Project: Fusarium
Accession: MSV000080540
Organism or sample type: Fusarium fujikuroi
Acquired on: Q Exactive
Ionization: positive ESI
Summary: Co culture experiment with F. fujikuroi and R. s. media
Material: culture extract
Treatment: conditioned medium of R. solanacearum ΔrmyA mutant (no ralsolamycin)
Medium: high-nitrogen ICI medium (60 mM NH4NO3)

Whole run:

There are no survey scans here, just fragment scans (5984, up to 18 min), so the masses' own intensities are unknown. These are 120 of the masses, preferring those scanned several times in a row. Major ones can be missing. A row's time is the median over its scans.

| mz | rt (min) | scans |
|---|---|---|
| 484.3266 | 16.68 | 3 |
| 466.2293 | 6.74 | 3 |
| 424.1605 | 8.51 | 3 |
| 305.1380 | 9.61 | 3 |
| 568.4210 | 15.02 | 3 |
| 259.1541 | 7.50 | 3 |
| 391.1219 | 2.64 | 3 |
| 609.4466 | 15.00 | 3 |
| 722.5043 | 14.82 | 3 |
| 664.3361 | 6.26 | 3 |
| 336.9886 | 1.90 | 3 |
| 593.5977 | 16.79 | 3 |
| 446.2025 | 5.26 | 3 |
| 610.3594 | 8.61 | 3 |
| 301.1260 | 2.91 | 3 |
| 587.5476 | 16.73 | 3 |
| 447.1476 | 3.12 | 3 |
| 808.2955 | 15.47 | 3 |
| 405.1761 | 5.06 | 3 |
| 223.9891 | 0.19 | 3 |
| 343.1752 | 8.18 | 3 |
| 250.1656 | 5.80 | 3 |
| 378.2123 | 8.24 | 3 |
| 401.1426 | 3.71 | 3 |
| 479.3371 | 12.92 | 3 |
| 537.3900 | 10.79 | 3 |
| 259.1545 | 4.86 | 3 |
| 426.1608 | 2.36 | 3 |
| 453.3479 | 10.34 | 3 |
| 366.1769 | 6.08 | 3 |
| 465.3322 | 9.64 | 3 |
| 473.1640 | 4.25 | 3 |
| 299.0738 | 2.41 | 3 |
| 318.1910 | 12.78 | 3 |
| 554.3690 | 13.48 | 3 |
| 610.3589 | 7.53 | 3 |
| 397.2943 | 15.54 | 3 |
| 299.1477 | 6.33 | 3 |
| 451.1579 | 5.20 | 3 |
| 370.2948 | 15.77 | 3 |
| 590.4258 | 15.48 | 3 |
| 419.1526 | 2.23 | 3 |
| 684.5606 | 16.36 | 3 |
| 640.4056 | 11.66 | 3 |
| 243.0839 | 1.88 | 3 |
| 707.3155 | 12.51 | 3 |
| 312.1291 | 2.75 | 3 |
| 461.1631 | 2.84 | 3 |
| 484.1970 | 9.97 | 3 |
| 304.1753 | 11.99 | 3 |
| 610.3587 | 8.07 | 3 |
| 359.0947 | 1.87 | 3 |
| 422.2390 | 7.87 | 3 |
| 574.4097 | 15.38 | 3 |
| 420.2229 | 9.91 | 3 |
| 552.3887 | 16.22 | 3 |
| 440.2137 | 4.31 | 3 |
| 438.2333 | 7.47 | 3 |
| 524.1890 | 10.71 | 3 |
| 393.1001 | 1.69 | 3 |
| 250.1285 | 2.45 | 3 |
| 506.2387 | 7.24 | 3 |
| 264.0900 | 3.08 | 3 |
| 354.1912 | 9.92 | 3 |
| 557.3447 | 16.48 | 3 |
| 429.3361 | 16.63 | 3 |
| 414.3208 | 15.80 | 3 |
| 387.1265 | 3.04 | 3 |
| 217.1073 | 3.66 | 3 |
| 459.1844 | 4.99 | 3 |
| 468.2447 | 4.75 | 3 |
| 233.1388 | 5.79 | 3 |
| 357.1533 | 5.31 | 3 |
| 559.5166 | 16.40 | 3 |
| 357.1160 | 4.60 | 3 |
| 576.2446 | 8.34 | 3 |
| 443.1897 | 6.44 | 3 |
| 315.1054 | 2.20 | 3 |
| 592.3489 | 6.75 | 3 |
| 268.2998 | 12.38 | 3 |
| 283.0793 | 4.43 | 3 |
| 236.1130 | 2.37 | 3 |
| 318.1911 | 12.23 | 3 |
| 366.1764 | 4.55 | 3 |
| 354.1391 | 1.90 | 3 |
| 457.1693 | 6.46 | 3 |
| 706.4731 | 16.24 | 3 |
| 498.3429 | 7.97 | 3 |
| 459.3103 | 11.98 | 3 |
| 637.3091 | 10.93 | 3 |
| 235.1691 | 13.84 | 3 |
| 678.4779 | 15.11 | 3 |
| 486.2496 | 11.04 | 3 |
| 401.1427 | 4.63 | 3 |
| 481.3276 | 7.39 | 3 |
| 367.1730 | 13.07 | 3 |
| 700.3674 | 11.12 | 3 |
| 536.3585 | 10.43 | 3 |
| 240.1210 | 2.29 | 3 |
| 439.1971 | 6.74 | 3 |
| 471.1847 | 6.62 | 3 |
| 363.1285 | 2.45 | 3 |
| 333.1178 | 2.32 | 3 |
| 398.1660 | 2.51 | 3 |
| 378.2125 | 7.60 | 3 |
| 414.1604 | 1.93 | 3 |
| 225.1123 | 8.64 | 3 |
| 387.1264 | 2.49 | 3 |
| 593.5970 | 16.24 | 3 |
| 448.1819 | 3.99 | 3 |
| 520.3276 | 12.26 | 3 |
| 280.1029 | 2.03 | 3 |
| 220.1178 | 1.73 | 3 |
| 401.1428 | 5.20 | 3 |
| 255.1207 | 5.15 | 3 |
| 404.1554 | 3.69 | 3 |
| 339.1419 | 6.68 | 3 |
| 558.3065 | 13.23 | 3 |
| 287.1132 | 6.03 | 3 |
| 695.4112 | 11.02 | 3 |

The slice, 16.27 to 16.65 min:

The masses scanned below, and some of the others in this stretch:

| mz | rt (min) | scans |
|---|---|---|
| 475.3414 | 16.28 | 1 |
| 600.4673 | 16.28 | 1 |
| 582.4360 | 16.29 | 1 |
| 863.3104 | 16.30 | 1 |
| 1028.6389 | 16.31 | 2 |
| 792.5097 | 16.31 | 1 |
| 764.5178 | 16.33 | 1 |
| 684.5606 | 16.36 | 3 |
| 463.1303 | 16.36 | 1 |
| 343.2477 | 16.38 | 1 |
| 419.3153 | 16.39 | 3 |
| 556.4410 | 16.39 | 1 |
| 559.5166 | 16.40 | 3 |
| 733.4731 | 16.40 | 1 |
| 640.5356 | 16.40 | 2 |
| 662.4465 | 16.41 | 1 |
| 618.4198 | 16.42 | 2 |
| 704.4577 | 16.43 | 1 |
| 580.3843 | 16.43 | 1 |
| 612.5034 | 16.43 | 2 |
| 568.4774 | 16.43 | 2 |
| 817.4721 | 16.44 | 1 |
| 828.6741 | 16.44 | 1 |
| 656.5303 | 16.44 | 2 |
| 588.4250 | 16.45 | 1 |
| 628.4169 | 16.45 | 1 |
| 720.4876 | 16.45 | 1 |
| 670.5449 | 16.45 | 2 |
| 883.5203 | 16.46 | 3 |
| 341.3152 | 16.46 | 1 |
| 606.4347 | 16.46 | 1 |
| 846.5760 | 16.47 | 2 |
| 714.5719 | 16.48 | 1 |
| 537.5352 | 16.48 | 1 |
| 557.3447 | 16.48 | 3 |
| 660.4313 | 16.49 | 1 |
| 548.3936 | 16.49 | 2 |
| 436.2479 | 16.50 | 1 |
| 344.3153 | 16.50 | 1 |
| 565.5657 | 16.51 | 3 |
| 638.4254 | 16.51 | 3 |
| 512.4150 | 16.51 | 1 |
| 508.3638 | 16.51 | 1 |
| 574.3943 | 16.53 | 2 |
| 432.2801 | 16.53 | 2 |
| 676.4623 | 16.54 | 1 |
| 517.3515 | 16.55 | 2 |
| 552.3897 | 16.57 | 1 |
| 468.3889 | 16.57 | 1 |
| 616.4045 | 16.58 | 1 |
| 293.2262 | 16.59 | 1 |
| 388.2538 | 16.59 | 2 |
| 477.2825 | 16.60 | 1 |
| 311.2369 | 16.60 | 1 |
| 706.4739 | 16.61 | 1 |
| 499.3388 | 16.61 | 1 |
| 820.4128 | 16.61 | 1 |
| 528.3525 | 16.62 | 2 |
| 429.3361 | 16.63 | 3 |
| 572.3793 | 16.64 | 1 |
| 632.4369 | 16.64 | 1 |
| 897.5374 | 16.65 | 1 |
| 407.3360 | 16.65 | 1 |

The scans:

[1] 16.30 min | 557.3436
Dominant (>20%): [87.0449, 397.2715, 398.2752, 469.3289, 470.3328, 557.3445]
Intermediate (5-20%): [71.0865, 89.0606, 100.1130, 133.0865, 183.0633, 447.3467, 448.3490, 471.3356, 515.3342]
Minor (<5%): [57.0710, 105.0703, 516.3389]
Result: Best ion formula, uncertain: C31H50NaO7+.
Ranked candidates for C31H50O7 [M+Na]+: CC(CCC(=O)O)C1CCC2C3CCC4CC(OC(=O)CCCCCC(=O)O)CCC4(C)C3CC(O)C12C (in silico) 0.07; CC(CCC(=O)O)C1CCC2C3C(O)CC4CC(OC(=O)CCCCCC(=O)O)CCC4(C)C3CCC12C (in silico) 0.04; none of these 0.89
Fragment ions: 57.0710 C4H9+; 71.0865 C5H11+; 87.0449 C4H7O2+; 105.0703 C8H9+; 183.0633 C7H12NaO4+; 397.2715 C24H38NaO3+; 469.3289 C28H46NaO4+ loss of C3H4O3; 515.3342 C29H48NaO6+ loss of C2H2O; 557.3445 precursor

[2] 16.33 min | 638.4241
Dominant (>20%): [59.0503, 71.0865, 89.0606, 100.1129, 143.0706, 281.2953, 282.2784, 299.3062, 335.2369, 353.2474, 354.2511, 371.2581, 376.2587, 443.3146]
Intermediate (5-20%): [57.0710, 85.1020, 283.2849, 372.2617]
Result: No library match. Formula: undetermined. Low-mass fragments fit 100.1129 C6H14N+, 89.0606 C4H9O2+, 85.1020 C6H13+, 71.0865 C5H11+, 59.0503 C3H7O+, 57.0710 C4H9+. Possible markers: 89.0606 (polyethylene glycol unit).

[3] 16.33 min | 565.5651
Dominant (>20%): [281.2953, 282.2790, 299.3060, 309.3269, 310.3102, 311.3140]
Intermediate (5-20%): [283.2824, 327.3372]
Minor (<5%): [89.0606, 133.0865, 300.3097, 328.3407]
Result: [M+H]+ of C36H72N2O2; probably N-[2-(hexadecanoylamino)ethyl]octadecanamide, CCCCCCCCCCCCCCCCCC(=O)NCCNC(=O)CCCCCCCCCCCCCCC or a near isomer. Class: Fatty Acyls.
Fragment ions: 281.2953 C18H37N2+; 282.2790 C18H36NO+; 299.3060 C18H39N2O+; 309.3269 C20H41N2+; 310.3102 C20H40NO+; 327.3372 C20H43N2O+

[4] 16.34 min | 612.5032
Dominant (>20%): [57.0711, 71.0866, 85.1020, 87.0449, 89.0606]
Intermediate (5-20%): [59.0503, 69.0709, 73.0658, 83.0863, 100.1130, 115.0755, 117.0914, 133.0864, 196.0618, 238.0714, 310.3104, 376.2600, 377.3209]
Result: [M+NH4]+ of C32H66O9; a weak lead is CCCCCCCCCCCCCCCCOCCOCCOCCOCCOCCOCCOCCOCCO or something close to it. Class: Organooxygen compounds.
Ranked candidates for C32H66O9 [M+NH4]+: CCCCCCCCCCCCCCCCOCCOCCOCCOCCOCCOCCOCCOCCO 0.24; CCCCCCCCCCCCCCOCC(C)OCC(C)OCCOCCOCCOCCOCCOCCO 0.08; CCCCCCCCCCCCCCCOCC(C)OCCOCCOCCOCCOCCOCCOCCO 0.03; none of these 0.65
Fragment ions: 57.0711 C4H9+; 59.0503 C3H7O+; 69.0709 C5H9+; 71.0866 C5H11+; 73.0658 C4H9O+; 83.0863 C6H11+; 85.1020 C6H13+; 87.0449 C4H7O2+; 115.0755 C6H11O2+; 117.0914 C6H13O2+; 310.3104 C20H40NO+

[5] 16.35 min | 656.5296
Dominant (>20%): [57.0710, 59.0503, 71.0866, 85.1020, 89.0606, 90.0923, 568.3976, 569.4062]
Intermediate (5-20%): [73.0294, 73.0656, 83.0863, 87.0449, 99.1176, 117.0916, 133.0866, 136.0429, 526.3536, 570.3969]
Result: Best ion formula, uncertain: C34H74NO10+. Class: Organooxygen compounds.
Fragment ions: 57.0710 C4H9+; 59.0503 C3H7O+; 71.0866 C5H11+; 73.0294 C3H5O2+; 73.0656 C4H9O+; 83.0863 C6H11+; 85.1020 C6H13+; 87.0449 C4H7O2+; 99.1176 C7H15+; 117.0916 C6H13O2+

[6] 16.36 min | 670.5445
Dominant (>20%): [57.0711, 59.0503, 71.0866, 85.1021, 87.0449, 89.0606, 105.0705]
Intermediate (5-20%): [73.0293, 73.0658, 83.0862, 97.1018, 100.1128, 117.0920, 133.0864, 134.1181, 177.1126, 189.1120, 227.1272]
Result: Likely formula C35H72O10 ([M+NH4]+, ion C35H76NO10+). Class: Organooxygen compounds.
Ranked candidates for C35H72O10 [M+NH4]+: CCCCCCCCCCCCOCC(C)OCC(C)OCC(C)OCC(C)OCC(C)OCCOCCOCCOCCO 0.07; CCCCCCCCCCCCOCCOCCOCCOCCOCCOCCOCCOCCOCCOCCCCC 0.07; CCCCCCCCCCCCOCCOCCOCCOCCOC(C)COC(C)COC(C)COC(C)COC(C)CO 0.05; CCCCCCCCCCCCOCCOCCOCCOCCOCCOCCOCCOCCOCCOCC(C)CC 0.05; none of these 0.76
Fragment ions: 57.0711 C4H9+; 59.0503 C3H7O+; 71.0866 C5H11+; 73.0293 C3H5O2+; 73.0658 C4H9O+; 83.0862 C6H11+; 85.1021 C6H13+; 87.0449 C4H7O2+; 97.1018 C7H13+; 105.0705 C8H9+; 117.0920 C6H13O2+; 189.1120 C9H17O4+

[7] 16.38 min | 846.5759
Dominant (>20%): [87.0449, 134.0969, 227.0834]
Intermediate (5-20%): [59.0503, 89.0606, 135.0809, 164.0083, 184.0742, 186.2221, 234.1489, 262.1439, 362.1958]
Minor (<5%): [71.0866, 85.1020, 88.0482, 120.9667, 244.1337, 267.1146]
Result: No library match. Formula: undetermined. Low-mass fragments fit 134.0969 C9H12N+, 89.0606 C4H9O2+, 87.0449 C4H7O2+, 59.0503 C3H7O+.

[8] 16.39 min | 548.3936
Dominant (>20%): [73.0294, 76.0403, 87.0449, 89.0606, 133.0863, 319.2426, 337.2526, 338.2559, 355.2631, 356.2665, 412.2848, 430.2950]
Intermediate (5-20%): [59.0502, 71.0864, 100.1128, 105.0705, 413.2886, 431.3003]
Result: Likely formula C32H53NO6 ([M+H]+, ion C32H54NO6+). Class: Steroids and steroid derivatives. This scan alone may not settle the call.
Fragment ions: 59.0502 C3H7O+; 71.0864 C5H11+; 73.0294 C3H5O2+; 76.0403 C2H6NO2+; 87.0449 C4H7O2+; 100.1128 C6H14N+; 105.0705 C8H9+; 355.2631 C24H35O2+; 412.2848 C23H40O6+•; 430.2950 C26H40NO4+

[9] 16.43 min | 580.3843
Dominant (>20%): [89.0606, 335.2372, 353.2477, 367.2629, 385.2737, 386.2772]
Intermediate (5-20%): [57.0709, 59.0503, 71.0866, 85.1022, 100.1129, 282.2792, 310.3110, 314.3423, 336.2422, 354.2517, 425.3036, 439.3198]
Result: Best ion formula, uncertain: C32H54NO8+.
Fragment ions: 57.0709 C4H9+; 59.0503 C3H7O+; 71.0866 C5H11+; 85.1022 C6H13+; 282.2792 C18H36NO+; 310.3110 C20H40NO+; 314.3423 C20H44NO+; 385.2737 C25H37O3+; 439.3198 C29H43O3+

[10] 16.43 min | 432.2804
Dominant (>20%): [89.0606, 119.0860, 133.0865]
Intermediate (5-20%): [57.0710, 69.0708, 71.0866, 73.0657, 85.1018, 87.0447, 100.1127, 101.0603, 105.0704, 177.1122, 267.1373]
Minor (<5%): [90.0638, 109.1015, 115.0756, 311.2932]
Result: [M+NH4]+ of C18H38O10, probably Nonaethylene glycol, OCCOCCOCCOCCOCCOCCOCCOCCOCCO. Class: Organooxygen compounds.
Ranked candidates for C18H38O10 [M+NH4]+: Nonaethylene glycol, OCCOCCOCCOCCOCCOCCOCCOCCOCCO 0.85; none of these 0.15
Fragment ions: 57.0710 C4H9+; 69.0708 C5H9+; 71.0866 C5H11+; 73.0657 C4H9O+; 85.1018 C6H13+; 87.0447 C4H7O2+; 89.0606 C4H9O2+ (*CCOCCO); 101.0603 C5H9O2+; 105.0704 C8H9+; 109.1015 C8H13+; 115.0756 C6H11O2+; 119.0860 C9H11+; 133.0865 C6H13O3+ (*CCOCCOCCO); 177.1122 C8H17O4+ (*CCOCCOCCOCCO)

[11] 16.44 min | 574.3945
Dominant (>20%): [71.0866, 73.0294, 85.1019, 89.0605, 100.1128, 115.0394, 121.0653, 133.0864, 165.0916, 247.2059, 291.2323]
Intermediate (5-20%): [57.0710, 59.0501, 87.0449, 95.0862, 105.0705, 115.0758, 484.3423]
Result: Best ion formula, uncertain: C30H56NO9+.
Fragment ions: 57.0710 C4H9+; 59.0501 C3H7O+; 71.0866 C5H11+; 73.0294 C3H5O2+; 85.1019 C6H13+; 87.0449 C4H7O2+; 89.0605 C4H9O2+; 95.0862 C7H11+; 105.0705 C8H9+; 115.0394 C5H7O3+; 115.0758 C6H11O2+; 121.0653 C8H9O+; 133.0864 C6H13O3+; 165.0916 C10H13O2+; 247.2059 C17H27O+; 291.2323 C19H31O2+; 484.3423 C30H46NO4+

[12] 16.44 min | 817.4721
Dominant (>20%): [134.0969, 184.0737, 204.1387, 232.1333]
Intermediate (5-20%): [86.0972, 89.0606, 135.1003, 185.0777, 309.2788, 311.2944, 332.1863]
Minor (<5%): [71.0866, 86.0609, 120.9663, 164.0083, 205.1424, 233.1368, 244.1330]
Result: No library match. Formula: undetermined. Low-mass fragments fit 134.0969 C9H12N+, 89.0606 C4H9O2+, 86.0972 C5H12N+.

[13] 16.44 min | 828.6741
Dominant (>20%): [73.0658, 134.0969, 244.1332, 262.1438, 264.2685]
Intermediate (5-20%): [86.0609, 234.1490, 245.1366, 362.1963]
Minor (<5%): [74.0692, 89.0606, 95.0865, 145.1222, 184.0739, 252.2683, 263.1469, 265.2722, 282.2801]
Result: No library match. Formula: undetermined. Low-mass fragments fit 134.0969 C9H12N+, 86.0609 C4H8NO+, 73.0658 C4H9O+.

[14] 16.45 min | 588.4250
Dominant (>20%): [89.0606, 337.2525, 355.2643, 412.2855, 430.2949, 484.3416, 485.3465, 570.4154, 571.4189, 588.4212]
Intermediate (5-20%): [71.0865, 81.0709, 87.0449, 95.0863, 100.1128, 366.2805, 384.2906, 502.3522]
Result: Best ion formula, uncertain: C35H58NO6+.
Fragment ions: 71.0865 C5H11+; 81.0709 C6H9+; 87.0449 C4H7O2+; 95.0863 C7H11+; 100.1128 C6H14N+; 337.2525 C24H33O+; 355.2643 C24H35O2+; 366.2805 C25H36NO+; 384.2906 C25H38NO2+; 412.2855 C26H38NO3+; 430.2949 C26H40NO4+; 484.3416 C30H46NO4+; 502.3522 C30H48NO5+ loss of C5H10O; 570.4154 C35H56NO5+ loss of H2O; 588.4212 precursor

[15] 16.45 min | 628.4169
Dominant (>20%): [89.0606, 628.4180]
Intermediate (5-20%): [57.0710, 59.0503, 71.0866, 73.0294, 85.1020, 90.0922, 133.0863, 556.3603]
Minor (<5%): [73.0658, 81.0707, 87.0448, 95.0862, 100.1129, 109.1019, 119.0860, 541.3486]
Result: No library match. Formula: undetermined. Low-mass fragments fit 119.0860 C9H11+, 109.1019 C8H13+, 100.1129 C6H14N+, 95.0862 C7H11+, 90.0922 C4H12NO+, 89.0606 C4H9O2+, 87.0448 C4H7O2+, 85.1020 C6H13+, 81.0707 C6H9+, 73.0658 C4H9O+, 73.0294 C3H5O2+, 71.0866 C5H11+, 59.0503 C3H7O+, 57.0710 C4H9+. Possible markers: 89.0606 (polyethylene glycol unit).

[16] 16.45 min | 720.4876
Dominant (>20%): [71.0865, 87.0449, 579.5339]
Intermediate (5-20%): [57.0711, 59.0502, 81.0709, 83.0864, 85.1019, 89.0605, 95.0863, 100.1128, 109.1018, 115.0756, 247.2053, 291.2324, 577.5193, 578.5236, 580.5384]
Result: Likely formula C37H66O12 ([M+NH4]+, ion C37H70NO12+).
Ranked candidates for C37H66O12 [M+NH4]+: CCCCCCCCCc1ccc(OCCOCCOCCOCCOCCOCCOCCOCCOCCOCCOC(C)=O)cc1 0.14; CCCCCCCCCc1ccc(OCCOCCOCCOCCOCCOCCOCCOCCOCCOCCC(=O)OC)cc1 0.12; none of these 0.74
Fragment ions: 57.0711 C4H9+; 59.0502 C3H7O+; 71.0865 C5H11+; 81.0709 C6H9+; 83.0864 C6H11+; 85.1019 C6H13+; 87.0449 C4H7O2+; 89.0605 C4H9O2+; 95.0863 C7H11+; 109.1018 C8H13+; 115.0756 C6H11O2+; 247.2053 C17H27O+; 291.2324 C19H31O2+

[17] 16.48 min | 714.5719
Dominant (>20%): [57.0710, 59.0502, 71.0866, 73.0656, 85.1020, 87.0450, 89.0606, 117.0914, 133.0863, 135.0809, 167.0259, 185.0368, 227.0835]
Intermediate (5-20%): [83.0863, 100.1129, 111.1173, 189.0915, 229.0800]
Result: Likely formula C37H76O11 ([M+NH4]+, ion C37H80NO11+). Class: Organooxygen compounds.
Ranked candidates for C37H76O11 [M+NH4]+: CCCCCCCCCCCCCCCCCOCCOCCOCCOCCOCCOCCOCCOCCOCCOCCO 0.10; none of these 0.90
Fragment ions: 57.0710 C4H9+; 59.0502 C3H7O+; 71.0866 C5H11+; 73.0656 C4H9O+; 83.0863 C6H11+; 85.1020 C6H13+; 87.0450 C4H7O2+; 111.1173 C8H15+; 117.0914 C6H13O2+; 135.0809 C9H11O+; 189.0915 C12H13O2+

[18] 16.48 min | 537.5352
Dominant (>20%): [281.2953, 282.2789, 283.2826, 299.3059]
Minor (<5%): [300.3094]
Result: [M+H]+ of C34H68N2O2; a weak lead is N-[2-(hexadecanoylamino)ethyl]hexadecanamide, CCCCCCCCCCCCCCCC(=O)NCCNC(=O)CCCCCCCCCCCCCCC or something close to it. Class: Fatty Acyls.
Fragment ions: 281.2953 C18H37N2+; 282.2789 C18H36NO+; 299.3059 C18H39N2O+

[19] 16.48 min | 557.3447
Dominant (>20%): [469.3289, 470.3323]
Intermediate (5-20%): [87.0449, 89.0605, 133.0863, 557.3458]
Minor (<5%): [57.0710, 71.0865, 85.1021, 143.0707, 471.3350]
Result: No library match. Ranked ion formulas (unconfirmed): C28H49N2O9+, score 0.08. Low-mass fragments fit 89.0605 C4H9O2+, 87.0449 C4H7O2+.

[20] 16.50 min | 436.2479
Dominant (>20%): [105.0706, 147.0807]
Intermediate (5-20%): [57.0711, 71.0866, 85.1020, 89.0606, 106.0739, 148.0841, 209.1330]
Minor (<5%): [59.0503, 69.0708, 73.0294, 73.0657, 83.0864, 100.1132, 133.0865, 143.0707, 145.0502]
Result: Best ion formula, uncertain: C27H34NO4+.
Fragment ions: 57.0711 C4H9+; 71.0866 C5H11+; 73.0294 C3H5O2+; 85.1020 C6H13+; 105.0706 C8H9+; 147.0807 C10H11O+; 209.1330 C16H17+

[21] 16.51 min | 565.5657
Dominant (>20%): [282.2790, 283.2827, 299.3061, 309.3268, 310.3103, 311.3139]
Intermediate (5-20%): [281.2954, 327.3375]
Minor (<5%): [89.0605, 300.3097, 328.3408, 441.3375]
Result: [M+H]+ of C36H72N2O2; probably N-[2-(hexadecanoylamino)ethyl]octadecanamide, CCCCCCCCCCCCCCCCCC(=O)NCCNC(=O)CCCCCCCCCCCCCCC or a near isomer. Class: Fatty Acyls.
Fragment ions: 281.2954 C18H37N2+; 282.2790 C18H36NO+; 299.3061 C18H39N2O+; 309.3268 C20H41N2+; 310.3103 C20H40NO+; 327.3375 C20H43N2O+

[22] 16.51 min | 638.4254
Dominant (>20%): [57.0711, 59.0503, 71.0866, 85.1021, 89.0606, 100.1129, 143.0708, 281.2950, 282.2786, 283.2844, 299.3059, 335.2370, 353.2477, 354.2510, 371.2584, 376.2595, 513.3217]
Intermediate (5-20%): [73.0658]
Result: Best ion formula, uncertain: C35H60NO9+. This spectrum alone may not be enough to confirm it.
Fragment ions: 57.0711 C4H9+; 59.0503 C3H7O+; 71.0866 C5H11+; 73.0658 C4H9O+; 85.1021 C6H13+; 100.1129 C6H14N+; 282.2786 C18H36NO+; 335.2370 C24H31O+; 371.2584 C24H35O3+

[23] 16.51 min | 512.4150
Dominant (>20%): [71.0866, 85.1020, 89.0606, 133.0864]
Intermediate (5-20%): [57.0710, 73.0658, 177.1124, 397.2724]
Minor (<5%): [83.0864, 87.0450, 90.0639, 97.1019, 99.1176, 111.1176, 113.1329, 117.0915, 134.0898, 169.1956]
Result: [M+NH4]+ of C26H54O8; a weak lead is Dodecylheptaglycol, CCCCCCCCCCCCOCCOCCOCCOCCOCCOCCOCCO or something close to it.
Fragment ions: 57.0710 C4H9+; 71.0866 C5H11+; 73.0658 C4H9O+; 85.1020 C6H13+; 87.0450 C4H7O2+; 89.0606 C4H9O2+; 99.1176 C7H15+; 117.0915 C6H13O2+; 133.0864 C6H13O3+; 177.1124 C8H17O4+

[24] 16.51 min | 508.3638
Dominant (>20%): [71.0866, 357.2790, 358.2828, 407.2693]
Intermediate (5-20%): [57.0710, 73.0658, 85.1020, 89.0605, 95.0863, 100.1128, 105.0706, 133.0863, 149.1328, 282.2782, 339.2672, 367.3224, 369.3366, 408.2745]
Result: Best ion formula, uncertain: C29H50NO6+.
Fragment ions: 57.0710 C4H9+; 71.0866 C5H11+; 73.0658 C4H9O+; 85.1020 C6H13+; 95.0863 C7H11+; 105.0706 C8H9+; 149.1328 C11H17+; 357.2790 C24H37O2+; 367.3224 C23H43O3+; 369.3366 C23H45O3+; 407.2693 C23H37NO5+•

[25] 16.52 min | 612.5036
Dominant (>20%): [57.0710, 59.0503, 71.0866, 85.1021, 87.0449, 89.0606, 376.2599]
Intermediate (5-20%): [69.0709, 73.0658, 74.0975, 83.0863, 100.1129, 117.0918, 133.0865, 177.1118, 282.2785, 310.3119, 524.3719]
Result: [M+NH4]+ of C32H66O9; a weak lead is CCCCCCCCCCCCCCCCOCCOCCOCCOCCOCCOCCOCCOCCO or something close to it. Class: Organooxygen compounds.
Ranked candidates for C32H66O9 [M+NH4]+: CCCCCCCCCCCCCCCCOCCOCCOCCOCCOCCOCCOCCOCCO 0.24; CCCCCCCCCCCCCCOCC(C)OCC(C)OCCOCCOCCOCCOCCOCCO 0.08; CCCCCCCCCCCCCCCOCC(C)OCCOCCOCCOCCOCCOCCOCCO 0.03; none of these 0.65
Fragment ions: 57.0710 C4H9+; 59.0503 C3H7O+; 69.0709 C5H9+; 71.0866 C5H11+; 73.0658 C4H9O+; 83.0863 C6H11+; 85.1021 C6H13+; 87.0449 C4H7O2+; 117.0918 C6H13O2+; 282.2785 C18H36NO+; 310.3119 C20H40NO+

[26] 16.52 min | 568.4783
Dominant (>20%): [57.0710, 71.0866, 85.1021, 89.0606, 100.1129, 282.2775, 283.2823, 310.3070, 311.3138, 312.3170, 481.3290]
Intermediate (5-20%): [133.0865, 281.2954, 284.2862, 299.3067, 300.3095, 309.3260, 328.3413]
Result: Best ion formula, uncertain: C30H66NO8+. Some main peaks are unassigned, so the spectrum may be mixed.

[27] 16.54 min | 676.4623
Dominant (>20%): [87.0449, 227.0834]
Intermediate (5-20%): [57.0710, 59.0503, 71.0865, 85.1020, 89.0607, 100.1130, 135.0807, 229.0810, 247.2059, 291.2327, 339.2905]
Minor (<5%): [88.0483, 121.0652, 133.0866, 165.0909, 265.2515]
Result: [M+NH4]+ of C35H62O11; a weak lead is CCCCCCCCCc1ccc(OCCOCCOCCOCCOCCOCCOCCOCCOCCOC(C)=O)cc1 or something close to it. Class: Phenol ethers.
Ranked candidates for C35H62O11 [M+NH4]+: CCCCCCCCCc1ccc(OCCOCCOCCOCCOCCOCCOCCOCCOCCOC(C)=O)cc1 0.37; CCCCCCCCCc1ccc(OCCOCCOCCOCCOCCOCCOCCOCCOCCC(=O)OC)cc1 0.10; CCCCCCCCCc1ccc(OCCOCCOCCOCCOCCOCCOCCOCCOCCOCC=O)cc1 0.04; none of these 0.49
Fragment ions: 57.0710 C4H9+; 59.0503 C3H7O+; 71.0865 C5H11+; 85.1020 C6H13+; 87.0449 C4H7O2+; 89.0607 C4H9O2+; 121.0652 C8H9O+; 133.0866 C6H13O3+; 135.0807 C9H11O+; 165.0909 C10H13O2+; 247.2059 C17H27O+; 291.2327 C19H31O2+; 339.2905 C21H39O3+

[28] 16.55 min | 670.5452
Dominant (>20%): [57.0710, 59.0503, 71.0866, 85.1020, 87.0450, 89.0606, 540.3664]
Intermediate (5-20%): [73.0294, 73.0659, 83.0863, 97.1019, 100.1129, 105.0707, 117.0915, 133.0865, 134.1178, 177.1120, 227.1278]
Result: Likely formula C35H72O10 ([M+NH4]+, ion C35H76NO10+). Class: Organooxygen compounds.
Ranked candidates for C35H72O10 [M+NH4]+: CCCCCCCCCCCCOCC(C)OCC(C)OCC(C)OCC(C)OCC(C)OCCOCCOCCOCCO 0.07; CCCCCCCCCCCCOCCOCCOCCOCCOCCOCCOCCOCCOCCOCCCCC 0.07; CCCCCCCCCCCCOCCOCCOCCOCCOC(C)COC(C)COC(C)COC(C)COC(C)CO 0.05; CCCCCCCCCCCCOCCOCCOCCOCCOCCOCCOCCOCCOCCOCC(C)CC 0.05; none of these 0.76
Fragment ions: 57.0710 C4H9+; 59.0503 C3H7O+; 71.0866 C5H11+; 73.0294 C3H5O2+; 73.0659 C4H9O+; 83.0863 C6H11+; 85.1020 C6H13+; 87.0450 C4H7O2+; 97.1019 C7H13+; 105.0707 C8H9+; 117.0915 C6H13O2+; 227.1278 C12H19O4+

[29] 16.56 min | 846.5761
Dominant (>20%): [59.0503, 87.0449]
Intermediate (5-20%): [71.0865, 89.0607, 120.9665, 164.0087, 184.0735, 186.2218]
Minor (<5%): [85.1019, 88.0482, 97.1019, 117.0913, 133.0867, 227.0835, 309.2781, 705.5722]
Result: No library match. Formula: undetermined. Low-mass fragments fit 89.0607 C4H9O2+, 87.0449 C4H7O2+, 71.0865 C5H11+, 59.0503 C3H7O+.

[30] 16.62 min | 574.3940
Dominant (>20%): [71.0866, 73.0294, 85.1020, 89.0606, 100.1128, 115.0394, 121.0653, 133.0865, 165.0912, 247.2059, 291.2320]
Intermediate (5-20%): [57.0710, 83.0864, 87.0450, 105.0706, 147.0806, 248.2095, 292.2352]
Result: Best ion formula, uncertain: C30H56NO9+.
Fragment ions: 57.0710 C4H9+; 71.0866 C5H11+; 73.0294 C3H5O2+; 83.0864 C6H11+; 85.1020 C6H13+; 87.0450 C4H7O2+; 89.0606 C4H9O2+; 105.0706 C8H9+; 115.0394 C5H7O3+; 121.0653 C8H9O+; 133.0865 C6H13O3+; 147.0806 C10H11O+; 165.0912 C10H13O2+; 247.2059 C17H27O+; 291.2320 C19H31O2+

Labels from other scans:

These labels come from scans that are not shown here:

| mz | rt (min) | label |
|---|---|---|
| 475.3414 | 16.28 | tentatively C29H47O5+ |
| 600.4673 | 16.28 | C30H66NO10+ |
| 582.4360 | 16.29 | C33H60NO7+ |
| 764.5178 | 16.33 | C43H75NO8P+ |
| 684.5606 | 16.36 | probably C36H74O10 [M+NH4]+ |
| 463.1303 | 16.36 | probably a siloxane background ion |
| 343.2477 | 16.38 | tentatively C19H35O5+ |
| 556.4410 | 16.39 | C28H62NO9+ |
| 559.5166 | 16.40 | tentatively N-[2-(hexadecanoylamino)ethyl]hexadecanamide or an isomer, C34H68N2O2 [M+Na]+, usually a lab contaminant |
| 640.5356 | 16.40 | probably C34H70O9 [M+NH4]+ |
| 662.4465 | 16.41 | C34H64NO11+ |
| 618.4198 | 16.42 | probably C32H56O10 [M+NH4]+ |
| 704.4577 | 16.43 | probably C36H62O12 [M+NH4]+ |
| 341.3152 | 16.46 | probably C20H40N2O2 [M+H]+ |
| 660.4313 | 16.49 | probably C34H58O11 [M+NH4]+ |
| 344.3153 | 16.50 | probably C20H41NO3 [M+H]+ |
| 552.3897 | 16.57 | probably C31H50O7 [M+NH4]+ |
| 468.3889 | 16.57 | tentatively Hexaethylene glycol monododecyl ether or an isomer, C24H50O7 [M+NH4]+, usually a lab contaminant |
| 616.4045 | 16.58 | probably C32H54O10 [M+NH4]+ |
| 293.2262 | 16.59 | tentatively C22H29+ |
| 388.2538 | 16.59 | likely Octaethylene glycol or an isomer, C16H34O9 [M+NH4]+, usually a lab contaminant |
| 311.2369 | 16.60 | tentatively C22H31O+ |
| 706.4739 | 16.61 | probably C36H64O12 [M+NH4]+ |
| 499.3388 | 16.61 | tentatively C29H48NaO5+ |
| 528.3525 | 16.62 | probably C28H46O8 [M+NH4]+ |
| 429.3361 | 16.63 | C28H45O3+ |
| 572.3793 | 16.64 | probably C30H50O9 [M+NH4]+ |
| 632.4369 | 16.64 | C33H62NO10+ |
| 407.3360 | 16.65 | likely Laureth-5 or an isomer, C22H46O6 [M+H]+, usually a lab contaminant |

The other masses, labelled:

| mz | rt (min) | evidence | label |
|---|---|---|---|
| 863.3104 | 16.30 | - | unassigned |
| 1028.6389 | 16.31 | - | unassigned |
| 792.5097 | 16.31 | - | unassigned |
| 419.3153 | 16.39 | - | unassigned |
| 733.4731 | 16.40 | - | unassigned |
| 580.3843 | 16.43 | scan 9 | tentatively C32H54NO8+ |
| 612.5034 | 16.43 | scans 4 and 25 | tentatively CCCCCCCCCCCCCCCCOCCOCCOCCOCCOCCOCCOCCOCCO or an isomer, C32H66O9 [M+NH4]+, usually a lab contaminant |
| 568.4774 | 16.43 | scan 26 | tentatively C30H66NO8+ (the spectrum may be mixed) |
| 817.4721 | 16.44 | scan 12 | unassigned |
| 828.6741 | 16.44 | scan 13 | unassigned |
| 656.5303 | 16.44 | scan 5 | tentatively C34H74NO10+ |
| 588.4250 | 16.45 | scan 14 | tentatively C35H58NO6+ |
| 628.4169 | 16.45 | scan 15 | unassigned |
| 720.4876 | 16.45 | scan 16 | probably C37H66O12 [M+NH4]+ |
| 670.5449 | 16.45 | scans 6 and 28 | probably C35H72O10 [M+NH4]+ |
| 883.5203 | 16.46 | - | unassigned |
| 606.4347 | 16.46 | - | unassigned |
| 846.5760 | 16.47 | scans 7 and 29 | unassigned |
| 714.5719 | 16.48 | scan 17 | probably C37H76O11 [M+NH4]+ |
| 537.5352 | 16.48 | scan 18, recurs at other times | tentatively N-[2-(hexadecanoylamino)ethyl]hexadecanamide or an isomer, C34H68N2O2 [M+H]+, usually a lab contaminant (perhaps background, or a peak's tail) |
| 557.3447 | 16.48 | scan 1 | tentatively C31H50NaO7+ |
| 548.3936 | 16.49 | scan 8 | probably C32H53NO6 [M+H]+ |
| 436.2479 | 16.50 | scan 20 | tentatively C27H34NO4+ |
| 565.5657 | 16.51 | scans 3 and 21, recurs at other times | likely N-[2-(hexadecanoylamino)ethyl]octadecanamide or an isomer, C36H72N2O2 [M+H]+, usually a lab contaminant (perhaps background, or a peak's tail) |
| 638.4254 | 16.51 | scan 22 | tentatively C35H60NO9+ |
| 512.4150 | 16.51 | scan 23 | tentatively Dodecylheptaglycol or an isomer, C26H54O8 [M+NH4]+, usually a lab contaminant |
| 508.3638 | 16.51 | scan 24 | tentatively C29H50NO6+ |
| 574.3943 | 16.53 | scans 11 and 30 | tentatively C30H56NO9+ |
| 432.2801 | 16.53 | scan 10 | likely Nonaethylene glycol, C18H38O10 [M+NH4]+, usually a lab contaminant |
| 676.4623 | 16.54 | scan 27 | tentatively CCCCCCCCCc1ccc(OCCOCCOCCOCCOCCOCCOCCOCCOCCOC(C)=O)cc1 or an isomer, C35H62O11 [M+NH4]+, usually a lab contaminant |
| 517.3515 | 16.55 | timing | probably [M+H-H2O]+ of the molecule that gives 552.3897 (C31H50O7) |
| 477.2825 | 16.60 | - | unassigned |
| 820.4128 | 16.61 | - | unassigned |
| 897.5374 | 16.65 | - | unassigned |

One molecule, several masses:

- At 16.57 min, 2 masses probably come from one molecule, C31H50O7: 552.3897 [M+NH4]+ and 517.3515 [M+H-H2O]+.